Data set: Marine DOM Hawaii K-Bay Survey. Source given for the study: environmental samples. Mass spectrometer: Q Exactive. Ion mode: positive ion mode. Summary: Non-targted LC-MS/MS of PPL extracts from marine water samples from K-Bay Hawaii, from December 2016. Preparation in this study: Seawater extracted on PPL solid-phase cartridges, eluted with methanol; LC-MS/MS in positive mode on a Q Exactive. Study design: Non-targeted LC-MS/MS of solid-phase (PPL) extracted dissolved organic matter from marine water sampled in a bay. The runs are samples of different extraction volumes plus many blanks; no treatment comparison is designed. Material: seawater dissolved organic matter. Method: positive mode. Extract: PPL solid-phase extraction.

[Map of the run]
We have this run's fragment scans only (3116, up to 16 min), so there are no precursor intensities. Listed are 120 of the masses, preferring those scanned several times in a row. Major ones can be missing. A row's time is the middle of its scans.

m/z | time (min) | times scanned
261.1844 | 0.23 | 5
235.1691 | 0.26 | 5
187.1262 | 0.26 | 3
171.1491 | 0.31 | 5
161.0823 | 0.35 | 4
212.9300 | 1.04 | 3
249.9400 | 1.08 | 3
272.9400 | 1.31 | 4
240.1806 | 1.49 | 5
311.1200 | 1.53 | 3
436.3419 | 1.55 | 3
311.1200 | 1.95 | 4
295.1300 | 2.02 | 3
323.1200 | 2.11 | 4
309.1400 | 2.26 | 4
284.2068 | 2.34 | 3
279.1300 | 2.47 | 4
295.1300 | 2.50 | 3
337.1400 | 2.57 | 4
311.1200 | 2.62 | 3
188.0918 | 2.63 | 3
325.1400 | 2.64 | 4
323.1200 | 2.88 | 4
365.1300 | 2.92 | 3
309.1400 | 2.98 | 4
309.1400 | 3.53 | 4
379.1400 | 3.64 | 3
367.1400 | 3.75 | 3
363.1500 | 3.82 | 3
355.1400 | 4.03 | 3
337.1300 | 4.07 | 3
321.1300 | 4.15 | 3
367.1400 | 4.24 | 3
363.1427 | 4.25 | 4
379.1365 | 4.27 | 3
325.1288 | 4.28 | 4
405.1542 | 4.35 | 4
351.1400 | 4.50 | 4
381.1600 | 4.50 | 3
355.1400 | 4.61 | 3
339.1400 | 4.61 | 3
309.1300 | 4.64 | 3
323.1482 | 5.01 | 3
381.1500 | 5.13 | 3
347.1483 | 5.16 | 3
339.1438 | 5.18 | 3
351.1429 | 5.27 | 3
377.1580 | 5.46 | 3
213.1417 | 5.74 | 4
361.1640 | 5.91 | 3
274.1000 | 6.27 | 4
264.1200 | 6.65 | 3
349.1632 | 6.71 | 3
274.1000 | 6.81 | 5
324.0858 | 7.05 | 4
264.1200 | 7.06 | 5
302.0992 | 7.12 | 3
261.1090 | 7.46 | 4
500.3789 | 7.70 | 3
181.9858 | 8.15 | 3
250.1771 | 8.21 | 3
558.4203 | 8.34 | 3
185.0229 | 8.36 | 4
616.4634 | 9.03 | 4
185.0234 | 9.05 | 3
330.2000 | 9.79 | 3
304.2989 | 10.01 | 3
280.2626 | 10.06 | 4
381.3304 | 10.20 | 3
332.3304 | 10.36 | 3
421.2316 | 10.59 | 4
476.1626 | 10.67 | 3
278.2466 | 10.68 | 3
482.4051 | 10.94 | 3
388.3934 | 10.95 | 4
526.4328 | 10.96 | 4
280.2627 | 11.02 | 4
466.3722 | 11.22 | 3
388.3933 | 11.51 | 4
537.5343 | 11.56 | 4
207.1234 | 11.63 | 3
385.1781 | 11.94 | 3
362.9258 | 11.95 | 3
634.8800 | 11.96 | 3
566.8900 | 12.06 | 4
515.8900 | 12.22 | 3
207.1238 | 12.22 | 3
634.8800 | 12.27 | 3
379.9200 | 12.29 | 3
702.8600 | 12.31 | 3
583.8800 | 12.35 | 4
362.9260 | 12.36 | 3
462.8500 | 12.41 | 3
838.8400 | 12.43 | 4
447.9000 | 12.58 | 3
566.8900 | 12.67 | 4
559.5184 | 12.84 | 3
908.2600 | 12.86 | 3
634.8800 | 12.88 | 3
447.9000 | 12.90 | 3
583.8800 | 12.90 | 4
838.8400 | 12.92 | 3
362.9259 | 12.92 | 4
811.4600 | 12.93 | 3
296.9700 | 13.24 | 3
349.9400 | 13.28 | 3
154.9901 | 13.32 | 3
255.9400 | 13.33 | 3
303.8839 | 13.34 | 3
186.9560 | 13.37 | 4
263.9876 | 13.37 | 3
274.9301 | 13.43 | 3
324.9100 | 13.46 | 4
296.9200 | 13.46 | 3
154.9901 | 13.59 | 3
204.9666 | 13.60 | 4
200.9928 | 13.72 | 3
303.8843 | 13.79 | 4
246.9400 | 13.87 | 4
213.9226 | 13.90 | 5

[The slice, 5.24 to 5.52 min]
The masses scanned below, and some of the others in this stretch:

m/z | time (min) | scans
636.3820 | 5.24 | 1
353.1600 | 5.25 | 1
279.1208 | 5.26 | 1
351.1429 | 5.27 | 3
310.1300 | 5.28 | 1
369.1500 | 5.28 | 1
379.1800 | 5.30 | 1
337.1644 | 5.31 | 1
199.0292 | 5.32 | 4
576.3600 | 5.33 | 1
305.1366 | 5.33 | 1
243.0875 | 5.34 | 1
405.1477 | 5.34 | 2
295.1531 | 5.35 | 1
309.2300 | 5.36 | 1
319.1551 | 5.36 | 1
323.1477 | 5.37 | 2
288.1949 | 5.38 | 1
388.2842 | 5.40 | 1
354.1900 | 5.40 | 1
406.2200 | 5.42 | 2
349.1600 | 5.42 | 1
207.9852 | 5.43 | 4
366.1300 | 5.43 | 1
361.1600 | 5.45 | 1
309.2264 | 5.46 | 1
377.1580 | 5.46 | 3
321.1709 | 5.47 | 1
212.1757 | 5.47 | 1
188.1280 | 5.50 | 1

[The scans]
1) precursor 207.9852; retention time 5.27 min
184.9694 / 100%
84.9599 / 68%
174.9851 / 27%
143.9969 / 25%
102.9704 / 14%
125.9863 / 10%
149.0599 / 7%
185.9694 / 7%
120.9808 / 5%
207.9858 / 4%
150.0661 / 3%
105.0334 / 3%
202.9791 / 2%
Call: Reads as inorganic or metal-containing ion.

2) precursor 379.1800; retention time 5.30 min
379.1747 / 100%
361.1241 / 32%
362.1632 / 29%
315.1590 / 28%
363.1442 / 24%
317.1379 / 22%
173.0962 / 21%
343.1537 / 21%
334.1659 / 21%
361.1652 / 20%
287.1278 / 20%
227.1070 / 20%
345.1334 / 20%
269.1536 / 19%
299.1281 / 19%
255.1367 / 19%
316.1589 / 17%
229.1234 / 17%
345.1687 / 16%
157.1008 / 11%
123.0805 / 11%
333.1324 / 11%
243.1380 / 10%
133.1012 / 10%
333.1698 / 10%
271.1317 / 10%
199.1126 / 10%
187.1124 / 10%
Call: Probably not a sample metabolite as such: calcium adduct ion, CaC16H34NO4Cl+.

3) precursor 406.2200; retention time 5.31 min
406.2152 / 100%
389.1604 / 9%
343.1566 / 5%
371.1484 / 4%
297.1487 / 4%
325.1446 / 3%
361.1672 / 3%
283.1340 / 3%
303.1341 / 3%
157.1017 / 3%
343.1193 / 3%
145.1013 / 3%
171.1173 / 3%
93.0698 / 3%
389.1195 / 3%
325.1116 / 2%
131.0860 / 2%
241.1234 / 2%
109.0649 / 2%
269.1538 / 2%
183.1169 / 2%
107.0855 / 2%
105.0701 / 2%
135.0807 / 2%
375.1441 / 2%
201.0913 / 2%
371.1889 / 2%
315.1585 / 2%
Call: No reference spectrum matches. No formula scored well. Losses from the precursor: C3H9NO2 to 315.1585. Low-mass fragments fit 171.1173 C13H15+, 157.1017 C12H13+, 145.1013 C11H13+, 135.0807 C9H11O+, 131.0860 C10H11+, 109.0649 C7H9O+, 107.0855 C8H11+, 105.0701 C8H9+, 93.0698 C7H9+.

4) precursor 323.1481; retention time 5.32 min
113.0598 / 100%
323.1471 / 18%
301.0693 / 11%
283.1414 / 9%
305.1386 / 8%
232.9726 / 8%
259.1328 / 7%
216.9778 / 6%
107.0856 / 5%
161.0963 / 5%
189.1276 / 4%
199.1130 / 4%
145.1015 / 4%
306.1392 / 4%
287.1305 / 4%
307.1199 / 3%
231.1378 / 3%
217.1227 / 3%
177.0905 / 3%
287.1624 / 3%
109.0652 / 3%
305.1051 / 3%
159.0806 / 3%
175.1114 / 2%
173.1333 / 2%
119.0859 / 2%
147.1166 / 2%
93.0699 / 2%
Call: Ion C17H23O6+, likely [M+H]+ of C17H22O6; structure open.
Peaks:
m/z 107.0856 C8H11+
m/z 113.0598 C6H9O2+
m/z 145.1015 C11H13+
m/z 161.0963 C11H13O+
m/z 189.1276 C13H17O+
m/z 259.1328 C16H19O3+ loss of CH2O2 + H2O
m/z 305.1386 C17H21O5+ loss of H2O
m/z 323.1471 precursor

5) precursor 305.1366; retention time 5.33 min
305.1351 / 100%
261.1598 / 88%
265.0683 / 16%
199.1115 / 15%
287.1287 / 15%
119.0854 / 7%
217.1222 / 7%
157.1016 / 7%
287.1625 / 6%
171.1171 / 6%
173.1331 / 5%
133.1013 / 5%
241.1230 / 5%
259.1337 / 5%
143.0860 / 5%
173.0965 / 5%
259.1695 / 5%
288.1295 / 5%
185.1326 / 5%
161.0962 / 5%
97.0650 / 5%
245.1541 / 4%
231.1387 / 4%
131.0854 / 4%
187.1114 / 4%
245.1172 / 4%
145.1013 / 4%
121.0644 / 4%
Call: Comes out with scan 4, and together they fit one molecule, C17H22O6, as [M+H]+ there and [M+H-H2O]+ here. Going by this scan only: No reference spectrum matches. No formula scored well. Low-mass fragments fit 173.1331 C13H17+, 143.0860 C11H11+, 133.1013 C10H13+, 119.0854 C9H11+, 97.0650 C6H9O+.

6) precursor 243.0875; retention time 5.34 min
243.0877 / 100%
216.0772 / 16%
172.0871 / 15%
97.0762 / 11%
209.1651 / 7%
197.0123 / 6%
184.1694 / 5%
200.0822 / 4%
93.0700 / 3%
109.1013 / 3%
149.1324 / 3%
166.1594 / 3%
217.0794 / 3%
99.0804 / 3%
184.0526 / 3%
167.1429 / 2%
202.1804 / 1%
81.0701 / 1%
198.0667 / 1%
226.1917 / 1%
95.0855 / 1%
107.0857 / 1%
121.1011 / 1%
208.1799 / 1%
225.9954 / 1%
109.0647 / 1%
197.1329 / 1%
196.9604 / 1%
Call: Likely lumichrome, Cc1cc2nc3[nH]c(=O)[nH]c(=O)c3nc2cc1C or a close isomer (C12H10N4O2, [M+H]+).

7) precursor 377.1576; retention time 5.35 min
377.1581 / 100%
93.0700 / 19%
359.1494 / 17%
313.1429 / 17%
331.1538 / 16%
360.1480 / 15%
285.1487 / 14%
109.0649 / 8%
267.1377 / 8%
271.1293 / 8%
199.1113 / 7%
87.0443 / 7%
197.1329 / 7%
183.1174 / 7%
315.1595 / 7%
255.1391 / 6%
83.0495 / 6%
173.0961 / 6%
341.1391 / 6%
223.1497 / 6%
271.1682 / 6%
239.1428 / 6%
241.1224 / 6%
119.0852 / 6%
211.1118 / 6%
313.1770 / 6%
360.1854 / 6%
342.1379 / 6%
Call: Ion formula probably C20H25O7+.
Ranked candidates for C20H24O7 [M+H]+:
Ailanthone, C=C1C(O)C2(O)OCC34C(CC5C(C)=CC(=O)C(O)C5(C)C23)OC(=O)CC14 34%
other 66%
Peaks:
m/z 83.0495 C5H7O+
m/z 87.0443 C4H7O2+
m/z 93.0700 C7H9+
m/z 109.0649 C7H9O+
m/z 119.0852 C9H11+
m/z 173.0961 C12H13O+
m/z 183.1174 C14H15+
m/z 197.1329 C15H17+
m/z 199.1113 C14H15O+
m/z 211.1118 C15H15O+
m/z 239.1428 C17H19O+
m/z 241.1224 C16H17O2+
m/z 255.1391 C17H19O2+
m/z 267.1377 C18H19O2+
m/z 271.1682 C18H23O2+
m/z 285.1487 C18H21O3+ loss of C2H4O4
m/z 313.1429 C19H21O4+ loss of CH2O2 + H2O
m/z 315.1595 C19H23O4+ loss of CH2O3
m/z 331.1538 C19H23O5+ loss of CH2O2
m/z 341.1391 C20H21O5+ loss of 2 H2O
m/z 359.1494 C20H23O6+ loss of H2O
m/z 377.1581 precursor

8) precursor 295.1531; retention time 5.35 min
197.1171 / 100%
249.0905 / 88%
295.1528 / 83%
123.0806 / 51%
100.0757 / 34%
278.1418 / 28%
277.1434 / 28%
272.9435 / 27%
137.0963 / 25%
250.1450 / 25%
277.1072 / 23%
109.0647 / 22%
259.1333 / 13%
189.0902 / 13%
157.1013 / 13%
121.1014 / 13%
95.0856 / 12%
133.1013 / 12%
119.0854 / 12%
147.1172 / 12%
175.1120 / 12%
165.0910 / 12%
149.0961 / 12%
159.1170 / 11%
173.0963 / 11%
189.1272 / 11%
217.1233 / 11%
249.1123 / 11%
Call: Ion formula probably C16H23O5+.
Peaks:
m/z 95.0856 C7H11+
m/z 109.0647 C7H9O+
m/z 119.0854 C9H11+
m/z 121.1014 C9H13+
m/z 123.0806 C8H11O+
m/z 133.1013 C10H13+
m/z 137.0963 C9H13O+
m/z 147.1172 C11H15+
m/z 149.0961 C10H13O+
m/z 157.1013 C12H13+
m/z 159.1170 C12H15+
m/z 165.0910 C10H13O2+
m/z 173.0963 C12H13O+
m/z 175.1120 C12H15O+
m/z 189.0902 C12H13O2+
m/z 189.1272 C13H17O+
m/z 197.1171 C11H17O3+ loss of C5H6O2
m/z 217.1233 C14H17O2+ loss of C2H6O3
m/z 249.1123 C14H17O4+ loss of C2H6O
m/z 259.1333 C16H19O3+ loss of 2 H2O
m/z 277.1434 C16H21O4+ loss of H2O
m/z 295.1528 precursor

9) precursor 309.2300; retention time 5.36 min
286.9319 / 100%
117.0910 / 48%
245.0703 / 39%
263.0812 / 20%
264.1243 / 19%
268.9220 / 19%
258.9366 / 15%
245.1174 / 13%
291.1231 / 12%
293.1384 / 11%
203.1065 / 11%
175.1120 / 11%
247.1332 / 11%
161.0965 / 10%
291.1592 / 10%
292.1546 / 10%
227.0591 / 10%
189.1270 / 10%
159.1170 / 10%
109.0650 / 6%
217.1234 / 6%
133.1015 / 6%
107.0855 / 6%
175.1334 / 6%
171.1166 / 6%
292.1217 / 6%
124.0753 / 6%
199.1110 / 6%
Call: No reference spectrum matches. No formula scored well. Low-mass fragments fit 171.1166 C13H15+, 159.1170 C12H15+, 133.1015 C10H13+, 117.0910 C6H13O2+, 109.0650 C7H9O+, 107.0855 C8H11+.

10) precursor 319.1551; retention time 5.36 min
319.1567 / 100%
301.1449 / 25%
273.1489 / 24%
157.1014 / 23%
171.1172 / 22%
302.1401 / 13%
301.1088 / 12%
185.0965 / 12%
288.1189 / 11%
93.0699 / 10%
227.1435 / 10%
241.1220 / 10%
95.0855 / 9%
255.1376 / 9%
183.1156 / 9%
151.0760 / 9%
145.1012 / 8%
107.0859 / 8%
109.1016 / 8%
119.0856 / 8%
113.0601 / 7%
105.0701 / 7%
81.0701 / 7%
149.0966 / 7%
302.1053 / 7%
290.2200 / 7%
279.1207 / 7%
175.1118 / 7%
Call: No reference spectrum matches. Candidate ion formulas, none certain: C18H23O5+, score 0.75. Top candidate: [M+H]+ of C18H22O5. If C18H23O5+: assigned product ions: 301.1449 C18H21O4+, 273.1489 C17H21O3+, 255.1376 C17H19O2+, 241.1220 C16H17O2+, 227.1435 C16H19O+, 185.0965 C13H13O+, 175.1118 C12H15O+, 171.1172 C13H15+, 157.1014 C12H13+, 151.0760 C9H11O2+, 149.0966 C10H13O+, 145.1012 C11H13+, 119.0856 C9H11+, 113.0601 C6H9O2+, 109.1016 C8H13+, 107.0859 C8H11+, 105.0701 C8H9+, 95.0855 C7H11+, 93.0699 C7H9+, 81.0701 C6H9+. Losses from the precursor: H2O to 301.1449, CH2O2 to 273.1489.

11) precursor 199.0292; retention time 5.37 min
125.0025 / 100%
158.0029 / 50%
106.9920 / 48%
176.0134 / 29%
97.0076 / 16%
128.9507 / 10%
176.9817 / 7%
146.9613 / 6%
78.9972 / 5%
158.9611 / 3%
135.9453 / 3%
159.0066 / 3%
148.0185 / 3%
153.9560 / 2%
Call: Reads as inorganic or metal-containing ion. A better scan would help confirm this.

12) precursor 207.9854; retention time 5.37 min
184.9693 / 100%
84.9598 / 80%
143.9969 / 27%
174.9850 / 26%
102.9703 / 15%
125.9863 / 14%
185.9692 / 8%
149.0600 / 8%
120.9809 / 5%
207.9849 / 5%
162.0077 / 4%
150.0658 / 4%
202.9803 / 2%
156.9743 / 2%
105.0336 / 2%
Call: Reads as inorganic or metal-containing ion.

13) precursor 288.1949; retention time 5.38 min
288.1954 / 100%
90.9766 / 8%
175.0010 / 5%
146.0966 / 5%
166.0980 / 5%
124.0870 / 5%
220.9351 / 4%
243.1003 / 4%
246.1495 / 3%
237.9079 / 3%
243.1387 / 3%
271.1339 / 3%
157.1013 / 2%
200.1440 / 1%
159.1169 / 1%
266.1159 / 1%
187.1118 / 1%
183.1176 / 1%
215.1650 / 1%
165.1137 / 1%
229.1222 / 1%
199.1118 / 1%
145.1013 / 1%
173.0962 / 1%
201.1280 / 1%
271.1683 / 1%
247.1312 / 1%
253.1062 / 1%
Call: Ion formula probably C18H26NO2+. A better scan would help confirm this.

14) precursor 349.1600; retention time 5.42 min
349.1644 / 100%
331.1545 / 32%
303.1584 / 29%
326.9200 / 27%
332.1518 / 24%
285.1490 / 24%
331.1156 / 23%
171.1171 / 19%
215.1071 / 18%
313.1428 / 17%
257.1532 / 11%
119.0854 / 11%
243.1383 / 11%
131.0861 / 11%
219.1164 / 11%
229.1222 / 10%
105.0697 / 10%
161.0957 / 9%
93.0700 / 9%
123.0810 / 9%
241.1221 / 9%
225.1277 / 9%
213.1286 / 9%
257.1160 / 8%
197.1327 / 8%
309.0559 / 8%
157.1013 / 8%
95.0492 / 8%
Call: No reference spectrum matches. No formula scored well. Low-mass fragments fit 171.1171 C13H15+, 157.1013 C12H13+, 131.0861 C10H11+, 123.0810 C8H11O+, 119.0854 C9H11+, 105.0697 C8H9+, 95.0492 C6H7O+, 93.0700 C7H9+.

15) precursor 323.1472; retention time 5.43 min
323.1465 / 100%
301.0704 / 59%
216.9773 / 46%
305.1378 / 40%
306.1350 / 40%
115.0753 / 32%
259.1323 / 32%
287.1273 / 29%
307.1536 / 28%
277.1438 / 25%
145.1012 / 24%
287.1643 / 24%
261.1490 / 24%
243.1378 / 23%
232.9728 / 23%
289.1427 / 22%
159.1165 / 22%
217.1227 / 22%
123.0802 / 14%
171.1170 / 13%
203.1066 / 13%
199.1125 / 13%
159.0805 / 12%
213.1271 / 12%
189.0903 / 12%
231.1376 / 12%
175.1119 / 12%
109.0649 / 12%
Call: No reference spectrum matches. No formula scored well. Losses from the precursor: H2O to 305.1378, 2 H2O to 287.1273, CH2O2 + H2O to 259.1323. Low-mass fragments fit 171.1170 C13H15+, 159.1165 C12H15+, 145.1012 C11H13+, 109.0649 C7H9O+.

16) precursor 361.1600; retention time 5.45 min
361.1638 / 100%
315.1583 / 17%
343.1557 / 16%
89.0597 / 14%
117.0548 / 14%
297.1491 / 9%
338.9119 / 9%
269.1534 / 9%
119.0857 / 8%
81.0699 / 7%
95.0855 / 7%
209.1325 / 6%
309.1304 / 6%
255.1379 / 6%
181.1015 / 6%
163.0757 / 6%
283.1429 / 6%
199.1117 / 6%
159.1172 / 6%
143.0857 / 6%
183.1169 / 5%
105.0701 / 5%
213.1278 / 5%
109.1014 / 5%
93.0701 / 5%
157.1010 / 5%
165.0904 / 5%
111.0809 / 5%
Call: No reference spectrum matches. No formula scored well. Low-mass fragments fit 159.1172 C12H15+, 157.1010 C12H13+, 143.0857 C11H11+, 119.0857 C9H11+, 117.0548 C5H9O3+, 111.0809 C7H11O+, 109.1014 C8H13+, 105.0701 C8H9+, 95.0855 C7H11+, 93.0701 C7H9+, 89.0597 C4H9O2+, 81.0699 C6H9+. Commonly read as 89.0597 (polyethylene glycol unit), though other structures fit.

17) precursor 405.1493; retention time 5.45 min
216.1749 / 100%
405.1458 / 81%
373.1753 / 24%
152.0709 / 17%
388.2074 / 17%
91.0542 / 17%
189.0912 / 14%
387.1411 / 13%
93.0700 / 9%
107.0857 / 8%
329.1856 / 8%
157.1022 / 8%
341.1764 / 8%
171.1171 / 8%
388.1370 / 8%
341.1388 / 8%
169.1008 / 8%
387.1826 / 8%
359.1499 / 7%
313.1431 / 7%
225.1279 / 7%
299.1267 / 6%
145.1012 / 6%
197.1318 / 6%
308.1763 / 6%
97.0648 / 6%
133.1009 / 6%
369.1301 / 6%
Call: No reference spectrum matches. No formula scored well. Low-mass fragments fit 171.1171 C13H15+, 169.1008 C13H13+, 152.0709 C8H10NO2+, 145.1012 C11H13+, 133.1009 C10H13+, 107.0857 C8H11+, 97.0648 C6H9O+, 93.0700 C7H9+, 91.0542 C7H7+. Commonly read as 91.0542 (benzyl or tropylium), though other structures fit.

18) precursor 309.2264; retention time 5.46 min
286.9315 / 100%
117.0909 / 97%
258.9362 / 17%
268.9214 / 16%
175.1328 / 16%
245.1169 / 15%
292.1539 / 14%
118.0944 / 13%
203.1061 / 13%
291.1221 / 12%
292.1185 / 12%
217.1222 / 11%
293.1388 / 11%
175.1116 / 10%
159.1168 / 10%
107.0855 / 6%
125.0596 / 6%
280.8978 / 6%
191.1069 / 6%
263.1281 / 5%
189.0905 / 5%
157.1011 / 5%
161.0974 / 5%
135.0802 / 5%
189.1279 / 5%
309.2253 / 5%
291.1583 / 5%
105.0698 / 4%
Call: Ion formula probably C15H33O6+. A better scan would help confirm this. Much of the strong signal is not assigned to this ion.

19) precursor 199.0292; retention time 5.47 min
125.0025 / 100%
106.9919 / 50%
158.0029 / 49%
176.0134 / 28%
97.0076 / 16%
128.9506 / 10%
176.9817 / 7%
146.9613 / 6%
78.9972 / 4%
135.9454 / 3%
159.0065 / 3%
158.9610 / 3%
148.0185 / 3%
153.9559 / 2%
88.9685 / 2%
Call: Reads as inorganic or metal-containing ion. A better scan would help confirm this.

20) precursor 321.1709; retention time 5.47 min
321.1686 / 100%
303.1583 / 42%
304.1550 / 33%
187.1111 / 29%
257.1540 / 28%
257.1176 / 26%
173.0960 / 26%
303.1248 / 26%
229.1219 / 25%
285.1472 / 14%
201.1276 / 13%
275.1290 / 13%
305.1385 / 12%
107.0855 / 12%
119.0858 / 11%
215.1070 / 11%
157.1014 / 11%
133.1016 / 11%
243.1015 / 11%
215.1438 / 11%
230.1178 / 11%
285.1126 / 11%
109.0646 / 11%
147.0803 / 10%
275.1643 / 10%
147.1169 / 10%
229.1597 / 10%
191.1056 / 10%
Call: Ion C18H25O5+, likely [M+H]+ of C18H24O5; structure open. A better scan would help confirm this.
Peaks:
m/z 107.0855 C8H11+
m/z 109.0646 C7H9O+
m/z 119.0858 C9H11+
m/z 133.1016 C10H13+
m/z 147.0803 C10H11O+
m/z 147.1169 C11H15+
m/z 157.1014 C12H13+
m/z 173.0960 C12H13O+
m/z 187.1111 C13H15O+
m/z 201.1276 C14H17O+
m/z 215.1070 C14H15O2+
m/z 215.1438 C15H19O+
m/z 229.1219 C15H17O2+ loss of C3H8O3
m/z 229.1597 C16H21O+ loss of C2H4O4
m/z 243.1015 C15H15O3+
m/z 257.1176 C16H17O3+
m/z 257.1540 C17H21O2+ loss of CH2O2 + H2O
m/z 275.1290 C16H19O4+ loss of C2H6O
m/z 275.1643 C17H23O3+ loss of CH2O2
m/z 285.1472 C18H21O3+ loss of 2 H2O
m/z 303.1583 C18H23O4+ loss of H2O
m/z 305.1385 C17H21O5+ loss of CH4
m/z 321.1686 precursor

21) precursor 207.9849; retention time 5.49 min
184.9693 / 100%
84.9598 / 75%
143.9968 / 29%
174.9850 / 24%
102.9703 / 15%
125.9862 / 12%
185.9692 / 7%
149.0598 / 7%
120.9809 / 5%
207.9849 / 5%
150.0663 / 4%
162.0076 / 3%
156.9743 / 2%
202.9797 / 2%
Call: Reads as inorganic or metal-containing ion.

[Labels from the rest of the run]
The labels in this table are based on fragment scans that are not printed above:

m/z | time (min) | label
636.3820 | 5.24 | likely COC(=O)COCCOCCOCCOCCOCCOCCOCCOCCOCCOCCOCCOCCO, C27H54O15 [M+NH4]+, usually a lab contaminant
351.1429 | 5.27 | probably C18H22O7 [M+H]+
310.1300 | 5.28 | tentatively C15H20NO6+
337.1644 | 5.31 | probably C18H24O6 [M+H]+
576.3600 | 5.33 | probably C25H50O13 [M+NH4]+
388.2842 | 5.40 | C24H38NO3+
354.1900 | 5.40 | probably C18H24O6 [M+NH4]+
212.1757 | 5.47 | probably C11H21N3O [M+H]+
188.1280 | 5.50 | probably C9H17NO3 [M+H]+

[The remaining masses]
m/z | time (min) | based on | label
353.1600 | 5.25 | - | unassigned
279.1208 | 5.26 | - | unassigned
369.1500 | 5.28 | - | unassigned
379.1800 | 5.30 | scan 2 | probably a calcium adduct ion
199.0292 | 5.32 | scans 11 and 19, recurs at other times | probably an inorganic or metal-containing ion (perhaps background, or a peak's tail)
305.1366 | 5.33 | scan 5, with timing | probably [M+H-H2O]+ of the molecule that gives 323.1477 (C17H22O6)
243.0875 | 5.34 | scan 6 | likely lumichrome or an isomer, C12H10N4O2 [M+H]+
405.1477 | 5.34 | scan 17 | unassigned
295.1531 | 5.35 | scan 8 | tentatively C16H23O5+
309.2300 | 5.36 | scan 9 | unassigned
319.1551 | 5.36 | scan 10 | unassigned
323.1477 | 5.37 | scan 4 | probably C17H22O6 [M+H]+
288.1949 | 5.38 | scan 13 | tentatively C18H26NO2+
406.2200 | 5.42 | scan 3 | unassigned
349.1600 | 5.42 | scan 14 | unassigned
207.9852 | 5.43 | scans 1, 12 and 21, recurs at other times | probably an inorganic or metal-containing ion (perhaps background, or a peak's tail)
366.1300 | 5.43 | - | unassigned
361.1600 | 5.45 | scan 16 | unassigned
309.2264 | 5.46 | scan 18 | tentatively C15H33O6+ (the spectrum may be mixed)
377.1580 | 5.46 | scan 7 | tentatively C20H25O7+
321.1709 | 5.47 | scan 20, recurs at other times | probably C18H24O5 [M+H]+ (perhaps background, or a peak's tail)

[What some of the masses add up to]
- At 5.37 min, 2 masses probably come from one molecule, C17H22O6: 323.1477 [M+H]+ and 305.1366 [M+H-H2O]+.